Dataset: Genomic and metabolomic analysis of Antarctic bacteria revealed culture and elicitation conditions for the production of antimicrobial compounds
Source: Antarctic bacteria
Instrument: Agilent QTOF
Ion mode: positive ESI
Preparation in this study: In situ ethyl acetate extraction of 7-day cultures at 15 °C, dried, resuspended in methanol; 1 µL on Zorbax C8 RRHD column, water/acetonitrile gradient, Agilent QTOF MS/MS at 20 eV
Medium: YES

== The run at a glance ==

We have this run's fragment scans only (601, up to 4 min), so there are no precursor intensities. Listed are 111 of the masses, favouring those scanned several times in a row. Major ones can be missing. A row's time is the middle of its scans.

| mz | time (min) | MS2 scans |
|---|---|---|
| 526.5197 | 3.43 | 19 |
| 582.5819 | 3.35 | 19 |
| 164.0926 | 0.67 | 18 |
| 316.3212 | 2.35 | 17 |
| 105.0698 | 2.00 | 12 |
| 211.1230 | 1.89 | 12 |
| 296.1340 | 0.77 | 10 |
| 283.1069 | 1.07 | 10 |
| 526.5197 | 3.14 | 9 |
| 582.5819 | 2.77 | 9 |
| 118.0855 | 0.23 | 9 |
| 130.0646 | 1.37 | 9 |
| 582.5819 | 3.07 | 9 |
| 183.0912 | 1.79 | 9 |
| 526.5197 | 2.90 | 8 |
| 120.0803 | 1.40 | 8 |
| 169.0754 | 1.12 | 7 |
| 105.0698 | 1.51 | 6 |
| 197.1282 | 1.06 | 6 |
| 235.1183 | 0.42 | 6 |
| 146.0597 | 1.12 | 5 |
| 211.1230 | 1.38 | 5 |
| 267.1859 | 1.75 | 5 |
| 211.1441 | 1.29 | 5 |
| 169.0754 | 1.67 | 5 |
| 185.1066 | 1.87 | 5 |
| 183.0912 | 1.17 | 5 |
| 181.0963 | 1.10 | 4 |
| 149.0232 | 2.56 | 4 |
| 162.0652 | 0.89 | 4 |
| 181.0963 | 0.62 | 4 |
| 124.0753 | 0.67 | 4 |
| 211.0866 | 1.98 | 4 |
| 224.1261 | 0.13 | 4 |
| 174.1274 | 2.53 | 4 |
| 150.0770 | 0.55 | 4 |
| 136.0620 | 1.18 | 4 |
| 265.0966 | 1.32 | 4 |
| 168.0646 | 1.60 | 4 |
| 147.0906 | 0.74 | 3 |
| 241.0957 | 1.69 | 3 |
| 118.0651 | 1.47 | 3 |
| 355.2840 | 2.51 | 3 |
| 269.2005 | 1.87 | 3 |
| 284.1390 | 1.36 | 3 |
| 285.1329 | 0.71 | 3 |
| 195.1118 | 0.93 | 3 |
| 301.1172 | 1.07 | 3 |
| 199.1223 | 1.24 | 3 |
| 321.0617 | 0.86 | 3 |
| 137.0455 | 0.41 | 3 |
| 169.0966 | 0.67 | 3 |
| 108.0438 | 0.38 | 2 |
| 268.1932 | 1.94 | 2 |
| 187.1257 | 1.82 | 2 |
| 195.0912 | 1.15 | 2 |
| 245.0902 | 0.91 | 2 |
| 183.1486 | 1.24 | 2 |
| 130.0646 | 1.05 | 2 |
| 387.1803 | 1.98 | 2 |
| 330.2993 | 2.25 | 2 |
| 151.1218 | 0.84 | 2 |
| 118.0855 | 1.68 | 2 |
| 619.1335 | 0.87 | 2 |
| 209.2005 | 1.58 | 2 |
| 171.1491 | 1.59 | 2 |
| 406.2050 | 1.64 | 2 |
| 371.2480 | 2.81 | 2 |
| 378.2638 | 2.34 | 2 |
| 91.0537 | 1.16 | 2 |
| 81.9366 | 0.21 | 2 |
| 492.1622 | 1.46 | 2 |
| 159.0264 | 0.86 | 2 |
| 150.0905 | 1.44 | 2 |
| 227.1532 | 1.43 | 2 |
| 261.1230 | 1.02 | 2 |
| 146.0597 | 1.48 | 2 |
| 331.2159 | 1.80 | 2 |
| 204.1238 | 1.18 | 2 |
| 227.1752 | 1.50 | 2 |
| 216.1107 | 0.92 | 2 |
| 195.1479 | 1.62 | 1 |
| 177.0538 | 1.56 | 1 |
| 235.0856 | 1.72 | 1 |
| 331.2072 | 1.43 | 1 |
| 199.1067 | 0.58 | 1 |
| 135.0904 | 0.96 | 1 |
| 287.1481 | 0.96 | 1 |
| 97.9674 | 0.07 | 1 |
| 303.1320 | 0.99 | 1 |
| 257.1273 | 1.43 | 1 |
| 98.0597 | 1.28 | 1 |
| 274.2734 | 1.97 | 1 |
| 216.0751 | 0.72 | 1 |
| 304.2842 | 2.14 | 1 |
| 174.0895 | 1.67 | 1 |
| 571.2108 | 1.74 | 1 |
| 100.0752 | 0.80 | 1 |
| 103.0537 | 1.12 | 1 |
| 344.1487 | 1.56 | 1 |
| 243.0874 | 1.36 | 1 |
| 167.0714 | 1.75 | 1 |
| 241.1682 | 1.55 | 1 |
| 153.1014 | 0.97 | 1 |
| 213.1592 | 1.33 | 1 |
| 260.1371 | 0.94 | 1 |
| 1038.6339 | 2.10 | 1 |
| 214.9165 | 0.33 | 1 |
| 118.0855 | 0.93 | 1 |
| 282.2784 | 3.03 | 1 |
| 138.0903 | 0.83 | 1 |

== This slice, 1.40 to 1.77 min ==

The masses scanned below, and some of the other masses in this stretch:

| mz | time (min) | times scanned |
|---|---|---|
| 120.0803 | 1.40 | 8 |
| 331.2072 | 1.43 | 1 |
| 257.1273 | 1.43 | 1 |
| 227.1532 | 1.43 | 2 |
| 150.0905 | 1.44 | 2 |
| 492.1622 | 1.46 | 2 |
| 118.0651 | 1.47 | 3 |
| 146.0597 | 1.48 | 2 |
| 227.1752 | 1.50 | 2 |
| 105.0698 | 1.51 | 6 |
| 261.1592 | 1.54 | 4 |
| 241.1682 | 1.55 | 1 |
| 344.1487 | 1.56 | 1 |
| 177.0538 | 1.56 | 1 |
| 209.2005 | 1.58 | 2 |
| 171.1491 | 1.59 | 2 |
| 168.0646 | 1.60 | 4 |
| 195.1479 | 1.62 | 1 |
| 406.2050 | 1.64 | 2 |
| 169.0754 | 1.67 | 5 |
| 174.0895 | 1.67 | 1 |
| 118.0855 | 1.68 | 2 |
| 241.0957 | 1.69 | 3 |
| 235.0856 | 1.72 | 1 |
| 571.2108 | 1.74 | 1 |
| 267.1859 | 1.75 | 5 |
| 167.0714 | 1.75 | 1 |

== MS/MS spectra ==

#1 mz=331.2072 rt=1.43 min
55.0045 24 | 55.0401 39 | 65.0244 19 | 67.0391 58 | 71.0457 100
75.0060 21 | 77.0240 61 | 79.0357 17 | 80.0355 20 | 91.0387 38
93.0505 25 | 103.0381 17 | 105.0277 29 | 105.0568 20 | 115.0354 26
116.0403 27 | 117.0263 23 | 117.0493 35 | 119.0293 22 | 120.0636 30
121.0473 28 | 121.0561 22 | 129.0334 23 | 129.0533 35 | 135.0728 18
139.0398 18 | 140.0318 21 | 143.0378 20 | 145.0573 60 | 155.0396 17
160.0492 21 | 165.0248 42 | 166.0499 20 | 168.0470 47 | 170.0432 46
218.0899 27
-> Fragments with one fitting formula: 120.0636 C4H10NO3+, 103.0381 C4H7O3+, 91.0387 C3H7O3+, 75.0060 C2H3O3+.

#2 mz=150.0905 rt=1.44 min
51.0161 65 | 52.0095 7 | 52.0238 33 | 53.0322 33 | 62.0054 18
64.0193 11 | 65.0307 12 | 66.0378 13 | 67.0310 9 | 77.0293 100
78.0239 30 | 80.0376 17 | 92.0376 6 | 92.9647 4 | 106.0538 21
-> Likely formula C9H11NO ([M+H]+, ion C9H12NO+). Much of the strong signal is not assigned to this ion.

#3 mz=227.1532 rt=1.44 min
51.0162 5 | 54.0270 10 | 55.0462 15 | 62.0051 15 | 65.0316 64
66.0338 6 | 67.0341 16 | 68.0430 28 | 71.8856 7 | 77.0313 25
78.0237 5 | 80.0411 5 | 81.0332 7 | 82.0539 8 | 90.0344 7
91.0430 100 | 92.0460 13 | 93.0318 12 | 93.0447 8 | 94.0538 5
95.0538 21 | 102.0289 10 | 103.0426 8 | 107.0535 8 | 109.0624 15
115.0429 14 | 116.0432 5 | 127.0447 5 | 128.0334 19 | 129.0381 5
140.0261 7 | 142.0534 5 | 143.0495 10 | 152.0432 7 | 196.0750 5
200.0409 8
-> Ion formula probably C15H19N2+. This scan alone may not settle the call. Much of the strong signal is not assigned to this ion.

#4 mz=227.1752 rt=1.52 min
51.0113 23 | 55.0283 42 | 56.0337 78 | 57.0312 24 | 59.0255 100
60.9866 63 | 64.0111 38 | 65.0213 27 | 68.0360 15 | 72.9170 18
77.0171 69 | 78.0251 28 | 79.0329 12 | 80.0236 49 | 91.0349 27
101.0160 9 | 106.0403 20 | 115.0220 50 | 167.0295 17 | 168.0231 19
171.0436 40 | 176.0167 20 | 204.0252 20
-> Ion formula probably C12H23N2O2+. This scan alone may not settle the call. Much of the strong signal is not assigned to this ion.

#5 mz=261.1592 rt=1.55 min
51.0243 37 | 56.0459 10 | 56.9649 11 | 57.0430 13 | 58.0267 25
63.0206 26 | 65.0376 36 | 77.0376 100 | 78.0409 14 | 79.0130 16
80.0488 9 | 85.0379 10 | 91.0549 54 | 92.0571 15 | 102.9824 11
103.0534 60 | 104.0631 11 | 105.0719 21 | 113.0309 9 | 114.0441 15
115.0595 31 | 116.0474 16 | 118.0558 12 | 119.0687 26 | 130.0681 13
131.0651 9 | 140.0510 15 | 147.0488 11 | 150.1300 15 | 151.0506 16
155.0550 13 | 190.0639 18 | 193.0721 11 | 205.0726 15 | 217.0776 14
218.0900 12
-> Ion formula probably C15H21N2O2+. Much of the strong signal is not assigned to this ion.

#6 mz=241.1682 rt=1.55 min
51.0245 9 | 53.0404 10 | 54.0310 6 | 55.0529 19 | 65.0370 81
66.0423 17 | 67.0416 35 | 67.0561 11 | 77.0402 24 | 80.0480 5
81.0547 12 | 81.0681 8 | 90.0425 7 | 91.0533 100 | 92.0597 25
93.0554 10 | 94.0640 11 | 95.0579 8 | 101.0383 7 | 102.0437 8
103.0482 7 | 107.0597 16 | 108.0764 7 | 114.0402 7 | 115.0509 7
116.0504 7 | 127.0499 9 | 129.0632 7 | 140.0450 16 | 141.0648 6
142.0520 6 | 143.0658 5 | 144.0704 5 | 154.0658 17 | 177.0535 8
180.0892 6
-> Ion formula probably C16H21N2+.
Candidates for C16H20N2 [M+H]+, with the chance of each: Benzathine, c1ccc(CNCCNCc2ccccc2)cc1 (49%) | none of these (51%)
Assigned peaks: 154.0658 C11H8N+ | 116.0504 C8H6N+ | 107.0597 C6H7N2+ | 101.0383 C8H5+ | 94.0640 C6H8N+ | 91.0533 C7H7+ | 81.0681 C6H9+ | 80.0480 C5H6N+ | 65.0370 C5H5+ | 55.0529 C4H7+

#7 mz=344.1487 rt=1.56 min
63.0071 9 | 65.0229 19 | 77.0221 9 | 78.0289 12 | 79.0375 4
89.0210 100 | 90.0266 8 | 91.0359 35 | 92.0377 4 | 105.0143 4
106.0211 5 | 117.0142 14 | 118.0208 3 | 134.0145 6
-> Composition C19H22NO5+; not identified further. This scan alone may not settle the call. Much of the strong signal is not assigned to this ion.

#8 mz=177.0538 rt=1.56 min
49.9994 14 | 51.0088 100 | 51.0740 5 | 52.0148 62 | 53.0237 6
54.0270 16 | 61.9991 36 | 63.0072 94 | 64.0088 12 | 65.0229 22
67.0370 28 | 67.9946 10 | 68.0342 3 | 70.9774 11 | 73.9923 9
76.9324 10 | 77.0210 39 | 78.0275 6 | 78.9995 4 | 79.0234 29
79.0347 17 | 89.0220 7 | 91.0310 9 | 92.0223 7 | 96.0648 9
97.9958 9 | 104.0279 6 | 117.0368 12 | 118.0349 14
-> Ion formula probably C10H9O3+.

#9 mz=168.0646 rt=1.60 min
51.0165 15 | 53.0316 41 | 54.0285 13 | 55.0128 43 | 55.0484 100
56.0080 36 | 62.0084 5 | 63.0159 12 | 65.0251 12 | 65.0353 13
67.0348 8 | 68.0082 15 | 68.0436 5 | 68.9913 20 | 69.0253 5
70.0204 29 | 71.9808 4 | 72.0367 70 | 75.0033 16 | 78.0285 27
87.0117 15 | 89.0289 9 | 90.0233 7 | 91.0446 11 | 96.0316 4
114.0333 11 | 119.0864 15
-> Ion formula probably C8H10NO3+. This scan alone may not settle the call. Much of the strong signal is not assigned to this ion.

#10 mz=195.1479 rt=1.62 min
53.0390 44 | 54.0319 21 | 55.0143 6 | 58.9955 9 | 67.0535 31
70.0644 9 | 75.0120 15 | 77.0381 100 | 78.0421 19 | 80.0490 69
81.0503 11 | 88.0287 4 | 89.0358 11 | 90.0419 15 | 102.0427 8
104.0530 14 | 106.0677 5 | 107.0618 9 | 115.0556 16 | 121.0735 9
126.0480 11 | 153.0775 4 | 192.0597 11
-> Ion formula probably C11H19N2O+.
Assigned peaks: 80.0490 C5H6N+ | 77.0381 C6H5+ | 70.0644 C4H8N+ | 67.0535 C5H7+ | 53.0390 C4H5+

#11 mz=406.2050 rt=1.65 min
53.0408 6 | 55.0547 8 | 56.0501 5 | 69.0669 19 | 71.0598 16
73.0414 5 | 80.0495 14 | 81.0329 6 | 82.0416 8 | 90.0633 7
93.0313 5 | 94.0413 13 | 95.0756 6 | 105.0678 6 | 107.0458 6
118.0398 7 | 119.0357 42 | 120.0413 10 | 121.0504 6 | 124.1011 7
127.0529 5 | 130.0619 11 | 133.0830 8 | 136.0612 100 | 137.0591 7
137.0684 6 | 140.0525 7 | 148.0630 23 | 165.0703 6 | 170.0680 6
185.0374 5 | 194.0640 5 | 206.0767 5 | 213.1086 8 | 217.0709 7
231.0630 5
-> Fragments with one fitting formula: 80.0495 C5H6N+, 71.0598 C3H7N2+, 56.0501 C3H6N+, 55.0547 C4H7+.

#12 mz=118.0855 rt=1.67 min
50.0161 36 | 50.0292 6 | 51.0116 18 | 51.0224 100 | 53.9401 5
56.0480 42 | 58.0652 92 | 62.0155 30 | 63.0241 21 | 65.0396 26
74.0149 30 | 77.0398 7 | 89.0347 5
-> Ion formula probably C5H12NO2+.
Assigned peaks: 65.0396 C5H5+ | 58.0652 C3H8N+ | 56.0480 C3H6N+ | 51.0224 C4H3+

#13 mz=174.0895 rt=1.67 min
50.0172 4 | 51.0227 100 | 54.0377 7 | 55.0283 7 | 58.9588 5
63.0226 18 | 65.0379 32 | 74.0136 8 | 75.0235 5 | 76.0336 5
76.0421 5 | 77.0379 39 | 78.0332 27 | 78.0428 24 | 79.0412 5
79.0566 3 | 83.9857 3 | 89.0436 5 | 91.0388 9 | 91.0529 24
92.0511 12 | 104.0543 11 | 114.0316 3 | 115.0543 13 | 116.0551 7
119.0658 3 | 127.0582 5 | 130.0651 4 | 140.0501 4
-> Ion formula probably C11H12NO+. This scan alone may not settle the call.
Assigned peaks: 140.0501 C10H6N+ | 130.0651 C9H8N+ | 115.0543 C9H7+ | 91.0529 C7H7+ | 78.0332 C5H4N+ | 77.0379 C6H5+ | 65.0379 C5H5+ | 63.0226 C5H3+ | 51.0227 C4H3+

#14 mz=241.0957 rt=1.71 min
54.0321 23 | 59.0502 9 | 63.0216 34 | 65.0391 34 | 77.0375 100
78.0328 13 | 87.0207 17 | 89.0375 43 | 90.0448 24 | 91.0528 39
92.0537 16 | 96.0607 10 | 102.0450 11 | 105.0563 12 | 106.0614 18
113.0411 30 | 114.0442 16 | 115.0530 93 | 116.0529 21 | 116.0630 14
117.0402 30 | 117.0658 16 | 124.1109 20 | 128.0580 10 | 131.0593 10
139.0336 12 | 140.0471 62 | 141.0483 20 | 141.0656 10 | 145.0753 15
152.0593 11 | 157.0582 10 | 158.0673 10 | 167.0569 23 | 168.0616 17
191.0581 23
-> Ion formula probably C14H13N2O2+. This scan alone may not settle the call.
Candidates for C14H12N2O2 [M+H]+, with the chance of each: CCOC(=O)c1cc2c(cn1)[nH]c1ccccc12 (21%) | ethyl (E)-2-cyano-3-(1H-indol-3-yl)prop-2-enoate, CCOC(=O)C(C#N)=Cc1c[nH]c2ccccc12 (3%) | none of these (76%)
Assigned peaks: 191.0581 C13H7N2+ | 145.0753 C9H9N2+ | 141.0656 C6H9N2O2+ | 131.0593 C8H7N2+ | 115.0530 C9H7+ | 91.0528 C7H7+ | 89.0375 C7H5+ | 78.0328 C5H4N+ | 77.0375 C6H5+ | 65.0391 C5H5+ | 63.0216 C5H3+ | 59.0502 C3H7O+ | 54.0321 C3H4N+

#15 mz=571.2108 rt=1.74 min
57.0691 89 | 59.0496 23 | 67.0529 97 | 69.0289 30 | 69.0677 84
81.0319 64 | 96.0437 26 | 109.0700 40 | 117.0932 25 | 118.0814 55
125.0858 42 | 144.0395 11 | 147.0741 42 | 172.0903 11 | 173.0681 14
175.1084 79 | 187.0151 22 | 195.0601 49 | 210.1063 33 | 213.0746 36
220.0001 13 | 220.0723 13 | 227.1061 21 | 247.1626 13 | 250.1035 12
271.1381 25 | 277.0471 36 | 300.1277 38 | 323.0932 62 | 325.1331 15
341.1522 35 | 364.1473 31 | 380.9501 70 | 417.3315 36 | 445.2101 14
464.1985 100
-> Fragments with one fitting formula: 59.0496 C3H7O+, 57.0691 C4H9+.

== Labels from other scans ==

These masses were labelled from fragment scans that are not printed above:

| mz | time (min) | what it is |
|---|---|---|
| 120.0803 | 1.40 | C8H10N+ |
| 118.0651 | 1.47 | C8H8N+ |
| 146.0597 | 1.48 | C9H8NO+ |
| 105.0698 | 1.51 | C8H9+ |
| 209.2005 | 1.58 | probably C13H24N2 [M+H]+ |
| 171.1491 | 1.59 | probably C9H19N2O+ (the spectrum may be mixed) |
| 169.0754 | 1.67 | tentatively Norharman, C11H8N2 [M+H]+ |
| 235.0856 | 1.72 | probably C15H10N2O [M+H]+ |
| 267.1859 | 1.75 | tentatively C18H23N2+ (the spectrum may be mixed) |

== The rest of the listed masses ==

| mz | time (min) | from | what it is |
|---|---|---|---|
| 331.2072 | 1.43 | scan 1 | unlabelled |
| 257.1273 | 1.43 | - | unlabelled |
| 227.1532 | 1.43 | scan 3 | tentatively C15H19N2+ (the spectrum may be mixed) |
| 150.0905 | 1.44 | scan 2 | probably C9H11NO [M+H]+ (the spectrum may be mixed) |
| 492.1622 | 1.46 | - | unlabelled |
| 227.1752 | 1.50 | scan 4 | tentatively C12H23N2O2+ (the spectrum may be mixed) |
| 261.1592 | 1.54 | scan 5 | tentatively C15H21N2O2+ (the spectrum may be mixed) |
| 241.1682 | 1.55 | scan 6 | tentatively C16H21N2+ |
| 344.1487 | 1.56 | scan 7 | probably C19H22NO5+ (the spectrum may be mixed) |
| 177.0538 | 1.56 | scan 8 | tentatively C10H9O3+ |
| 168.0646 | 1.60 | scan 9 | tentatively C8H10NO3+ (the spectrum may be mixed) |
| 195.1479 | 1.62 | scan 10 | tentatively C11H19N2O+ |
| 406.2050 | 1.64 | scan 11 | unlabelled |
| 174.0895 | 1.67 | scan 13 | tentatively C11H12NO+ |
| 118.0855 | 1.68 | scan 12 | tentatively C5H12NO2+ |
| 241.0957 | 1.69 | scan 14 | tentatively C14H13N2O2+ |
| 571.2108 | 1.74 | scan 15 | unlabelled |
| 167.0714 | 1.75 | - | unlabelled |